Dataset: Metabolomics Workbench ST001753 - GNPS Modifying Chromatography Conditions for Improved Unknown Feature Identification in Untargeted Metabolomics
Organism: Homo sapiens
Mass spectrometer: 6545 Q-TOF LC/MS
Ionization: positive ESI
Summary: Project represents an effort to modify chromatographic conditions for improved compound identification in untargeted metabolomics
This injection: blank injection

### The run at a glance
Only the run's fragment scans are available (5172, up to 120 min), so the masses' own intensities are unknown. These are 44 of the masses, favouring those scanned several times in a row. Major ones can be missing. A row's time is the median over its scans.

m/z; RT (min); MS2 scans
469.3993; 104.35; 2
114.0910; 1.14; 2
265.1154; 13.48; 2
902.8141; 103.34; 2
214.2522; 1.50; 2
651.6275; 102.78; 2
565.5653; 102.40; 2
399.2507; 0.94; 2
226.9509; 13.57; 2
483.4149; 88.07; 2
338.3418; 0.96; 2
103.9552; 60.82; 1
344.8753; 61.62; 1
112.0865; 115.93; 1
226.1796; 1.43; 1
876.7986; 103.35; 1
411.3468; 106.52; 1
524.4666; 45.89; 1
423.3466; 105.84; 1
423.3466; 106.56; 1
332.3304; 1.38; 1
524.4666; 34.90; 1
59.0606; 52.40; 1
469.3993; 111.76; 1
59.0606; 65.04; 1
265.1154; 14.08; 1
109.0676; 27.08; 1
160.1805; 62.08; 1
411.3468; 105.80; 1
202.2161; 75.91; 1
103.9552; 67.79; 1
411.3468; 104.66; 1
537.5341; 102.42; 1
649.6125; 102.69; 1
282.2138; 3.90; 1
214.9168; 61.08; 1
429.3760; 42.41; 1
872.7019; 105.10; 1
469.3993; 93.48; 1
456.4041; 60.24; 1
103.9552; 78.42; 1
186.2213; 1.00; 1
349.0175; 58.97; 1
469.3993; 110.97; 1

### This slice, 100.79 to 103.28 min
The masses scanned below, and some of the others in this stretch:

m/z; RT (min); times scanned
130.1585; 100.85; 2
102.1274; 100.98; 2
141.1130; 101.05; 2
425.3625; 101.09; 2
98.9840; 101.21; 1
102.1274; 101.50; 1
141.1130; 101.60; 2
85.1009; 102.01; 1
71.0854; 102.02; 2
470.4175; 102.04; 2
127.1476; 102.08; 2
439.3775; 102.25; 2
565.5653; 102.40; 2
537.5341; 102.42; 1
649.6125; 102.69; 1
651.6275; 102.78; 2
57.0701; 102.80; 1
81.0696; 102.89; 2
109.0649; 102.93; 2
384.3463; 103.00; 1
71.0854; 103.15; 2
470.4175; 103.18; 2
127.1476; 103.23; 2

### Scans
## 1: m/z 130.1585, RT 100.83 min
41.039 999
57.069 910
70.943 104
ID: Peaks explained: 57.069 C4H9+, 41.039 C3H5+. The ion is C8H20N+. Likely class: Organonitrogen compounds.

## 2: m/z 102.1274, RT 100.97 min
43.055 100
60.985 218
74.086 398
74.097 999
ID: Assigned product ions: 74.097 C4H12N+, 43.055 C3H7+. C6H16N+; most likely C6H15N as [M+H]+. No structure assigned. Likely class: Organonitrogen compounds.
Chance of each structure for C6H15N [M+H]+:
  30% Triethylamine, CCN(CC)CC
  6% hexylamine, CCCCCCN
  64% none of these

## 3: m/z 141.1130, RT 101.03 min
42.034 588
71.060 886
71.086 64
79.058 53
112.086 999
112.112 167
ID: Assigned ions: 112.086 C5H10N3+, 71.060 C3H7N2+, 42.034 C2H4N+. The ion is C6H13N4+.

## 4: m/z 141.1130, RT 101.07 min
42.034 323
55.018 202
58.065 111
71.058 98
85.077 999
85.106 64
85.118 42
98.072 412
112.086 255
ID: Assigned product ions: 112.086 C5H10N3+, 98.072 C4H8N3+, 85.077 C4H9N2+, 58.065 C3H8N+, 42.034 C2H4N+. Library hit: Methenamine; C6H12N4; [M+H]+; C1N2CN3CN1CN(C2)C3. Class: Organoheterocyclic compounds > Triazinanes.

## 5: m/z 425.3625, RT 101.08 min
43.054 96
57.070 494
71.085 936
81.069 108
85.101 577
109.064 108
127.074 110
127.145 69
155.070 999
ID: C26H48O4, seen as [M+H]+. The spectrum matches DINCH, CC(C)CCCCCCOC(=O)C1CCCCC1C(=O)OCCCCCCC(C)C (MSI level 2).

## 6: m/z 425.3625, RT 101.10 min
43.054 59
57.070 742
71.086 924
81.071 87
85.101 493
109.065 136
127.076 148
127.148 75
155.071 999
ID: Assigned ions: 155.071 C8H11O3+, 71.086 C5H11+, 57.070 C4H9+. Putatively DINCH (C26H48O4, [M+H]+): CC(C)CCCCCCOC(=O)C1CCCCC1C(=O)OCCCCCCC(C)C

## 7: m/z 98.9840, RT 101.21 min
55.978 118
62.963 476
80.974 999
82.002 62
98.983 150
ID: Likely inorganic or metal-containing ion.

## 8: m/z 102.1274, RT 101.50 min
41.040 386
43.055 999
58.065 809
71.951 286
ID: Fragment formulas: 58.065 C3H8N+, 43.055 C3H7+. The ion is C6H16N+. Likely class: Organonitrogen compounds.

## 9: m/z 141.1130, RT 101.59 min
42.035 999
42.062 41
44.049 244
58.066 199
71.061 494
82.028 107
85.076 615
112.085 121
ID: Fragments: 85.076 C4H9N2+, 71.061 C3H7N2+, 42.035 C2H4N+. Level 2: Methenamine | C6H12N4 | [M+H]+ | C1N2CN3CN1CN(C2)C3. Belongs to Organoheterocyclic compounds > Triazinanes.

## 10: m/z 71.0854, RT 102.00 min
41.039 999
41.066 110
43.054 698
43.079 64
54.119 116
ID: Neutral losses: C2H4 to 43.054. Peaks explained: 43.054 C3H7+, 41.039 C3H5+. The ion is C5H11+.

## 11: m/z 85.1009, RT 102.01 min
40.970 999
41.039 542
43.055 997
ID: Neutral losses: C3H6 to 43.055. Fragments: 43.055 C3H7+, 41.039 C3H5+. The ion is C6H13+.

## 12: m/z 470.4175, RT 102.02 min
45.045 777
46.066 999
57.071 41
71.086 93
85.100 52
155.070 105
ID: Fragments with one fitting formula: 71.086 C5H11+, 46.066 C2H8N+. No formula scored well. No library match.

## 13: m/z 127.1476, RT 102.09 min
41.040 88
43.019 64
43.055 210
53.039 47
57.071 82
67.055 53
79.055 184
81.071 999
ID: The ion is C9H19+. Some main peaks are unassigned, so the spectrum may be mixed.

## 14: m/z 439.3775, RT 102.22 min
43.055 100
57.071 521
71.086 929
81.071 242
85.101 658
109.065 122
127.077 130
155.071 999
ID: Peaks explained: 155.071 C8H11O3+, 71.086 C5H11+. C27H51O4+; most likely C27H50O4 as [M+H]+. No structure assigned. Likely class: Fatty Acyls.
Chance of each structure for C27H50O4 [M+H]+:
  10% CC(C)CCCCCCCOC(=O)C1CCCCC1C(=O)OCCCCCCC(C)C (in silico)
  8% CC(C)CCCCCCCCOC(=O)C1CCCCC1C(=O)OCCCCCC(C)C
  7% CC(C)CCCCCCCCCOC(=O)C1CCCCC1C(=O)OCCCCC(C)C
  5% CC(C)CCCCCCCCCCOC(=O)C1CCCCC1C(=O)OCCCC(C)C
  3% CCCCCCCOC(=O)C1CCCCC1C(=O)OCCCCCCCCCC(C)C
  67% none of these

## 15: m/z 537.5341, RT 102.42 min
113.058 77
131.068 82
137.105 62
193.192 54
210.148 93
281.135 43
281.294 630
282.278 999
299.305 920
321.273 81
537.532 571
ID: C34H69N2O2+; most likely C34H68N2O2 as [M+H]+. No structure assigned. Likely class: Fatty Acyls.
Chance of each structure for C34H68N2O2 [M+H]+:
  56% N-[2-(hexadecanoylamino)ethyl]hexadecanamide, CCCCCCCCCCCCCCCC(=O)NCCNC(=O)CCCCCCCCCCCCCCC
  44% none of these

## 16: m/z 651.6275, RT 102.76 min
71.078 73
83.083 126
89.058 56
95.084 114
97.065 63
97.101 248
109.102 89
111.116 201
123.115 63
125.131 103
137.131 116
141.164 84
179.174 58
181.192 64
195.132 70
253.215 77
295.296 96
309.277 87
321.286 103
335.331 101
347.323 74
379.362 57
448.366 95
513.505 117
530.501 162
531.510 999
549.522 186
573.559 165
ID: Fragment formulas: 111.116 C8H15+, 97.101 C7H13+. Tentative composition C42H83O4+. Some main peaks are unassigned, so the spectrum may be mixed.

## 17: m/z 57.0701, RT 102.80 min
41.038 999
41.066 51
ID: The ion is C4H9+. Possibly formed in the source.

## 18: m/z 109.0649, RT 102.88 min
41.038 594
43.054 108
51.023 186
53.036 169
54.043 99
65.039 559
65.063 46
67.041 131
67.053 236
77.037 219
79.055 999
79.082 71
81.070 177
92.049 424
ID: Neutral losses: CO to 81.070, CH2O to 79.055. Assigned product ions: 79.055 C6H7+, 65.039 C5H5+, 41.038 C3H5+. C7H9O+; most likely C7H8O as [M+H]+. No structure assigned.

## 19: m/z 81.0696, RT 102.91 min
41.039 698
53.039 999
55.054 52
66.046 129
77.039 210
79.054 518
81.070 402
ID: Neutral losses: C2H4 to 53.039. Fragments: 53.039 C4H5+, 41.039 C3H5+. Tentative composition C6H9+.

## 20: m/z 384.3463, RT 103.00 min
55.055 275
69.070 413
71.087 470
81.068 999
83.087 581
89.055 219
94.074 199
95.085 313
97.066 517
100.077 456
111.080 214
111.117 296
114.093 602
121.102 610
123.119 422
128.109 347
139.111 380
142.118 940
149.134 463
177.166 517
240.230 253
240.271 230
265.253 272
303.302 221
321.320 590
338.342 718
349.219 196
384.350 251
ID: Neutral losses: CH2O2 to 338.342. Fragment formulas: 338.342 C22H44NO+, 121.102 C9H13+. The ion is C23H46NO3+.

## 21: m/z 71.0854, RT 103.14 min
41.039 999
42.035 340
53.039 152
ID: Tentative composition C5H11+. Possibly formed in the source.

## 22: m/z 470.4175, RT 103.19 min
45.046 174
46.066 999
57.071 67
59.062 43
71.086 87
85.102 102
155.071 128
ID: Fragments with one fitting formula: 85.102 C6H13+, 71.086 C5H11+, 57.071 C4H9+, 46.066 C2H8N+. Ranked ion formulas (unconfirmed): C28H56NO4+, score 0.48. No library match.

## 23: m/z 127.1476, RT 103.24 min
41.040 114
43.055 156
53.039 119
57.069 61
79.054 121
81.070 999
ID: The ion is C9H19+. Some main peaks are unassigned, so the spectrum may be mixed.

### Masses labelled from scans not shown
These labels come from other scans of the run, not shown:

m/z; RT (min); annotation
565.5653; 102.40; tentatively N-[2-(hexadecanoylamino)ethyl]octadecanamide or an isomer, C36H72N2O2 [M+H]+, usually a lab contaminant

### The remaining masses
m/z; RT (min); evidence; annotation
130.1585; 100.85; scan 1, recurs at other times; C8H20N+ (perhaps background, or a peak's tail)
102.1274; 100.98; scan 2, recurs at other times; probably C6H15N [M+H]+ (perhaps background, or a peak's tail)
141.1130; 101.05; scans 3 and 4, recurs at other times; putatively Methenamine, C6H12N4 [M+H]+, usually a lab contaminant (perhaps background, or a peak's tail)
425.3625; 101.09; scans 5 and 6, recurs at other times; putatively DINCH, C26H48O4 [M+H]+, usually a lab contaminant (perhaps background, or a peak's tail)
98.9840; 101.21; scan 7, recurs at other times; probably an inorganic or metal-containing ion (perhaps background, or a peak's tail)
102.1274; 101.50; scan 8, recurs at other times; C6H16N+ (perhaps background, or a peak's tail)
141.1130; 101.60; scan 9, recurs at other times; putatively Methenamine, C6H12N4 [M+H]+, usually a lab contaminant (perhaps background, or a peak's tail)
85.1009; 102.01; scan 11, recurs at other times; C6H13+ (perhaps background, or a peak's tail)
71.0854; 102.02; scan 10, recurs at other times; C5H11+ (perhaps background, or a peak's tail)
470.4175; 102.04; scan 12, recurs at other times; unknown (perhaps background, or a peak's tail)
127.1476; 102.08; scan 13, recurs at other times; probably C9H19+ (the spectrum may be mixed) (perhaps background, or a peak's tail)
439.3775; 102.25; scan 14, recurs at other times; probably C27H50O4 [M+H]+ (perhaps background, or a peak's tail)
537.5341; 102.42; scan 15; probably C34H68N2O2 [M+H]+
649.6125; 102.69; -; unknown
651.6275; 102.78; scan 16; tentatively C42H83O4+ (the spectrum may be mixed)
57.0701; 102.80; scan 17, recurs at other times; probably C4H9+ (perhaps background, or a peak's tail)
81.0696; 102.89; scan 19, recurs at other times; tentatively C6H9+ (perhaps background, or a peak's tail)
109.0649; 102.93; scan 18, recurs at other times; probably C7H8O [M+H]+ (perhaps background, or a peak's tail)
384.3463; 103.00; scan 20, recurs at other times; probably C23H46NO3+ (perhaps background, or a peak's tail)
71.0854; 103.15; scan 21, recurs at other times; tentatively C5H11+ (perhaps background, or a peak's tail)
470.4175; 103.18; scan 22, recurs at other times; unknown (perhaps background, or a peak's tail)
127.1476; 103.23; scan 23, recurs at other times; probably C9H19+ (the spectrum may be mixed) (perhaps background, or a peak's tail)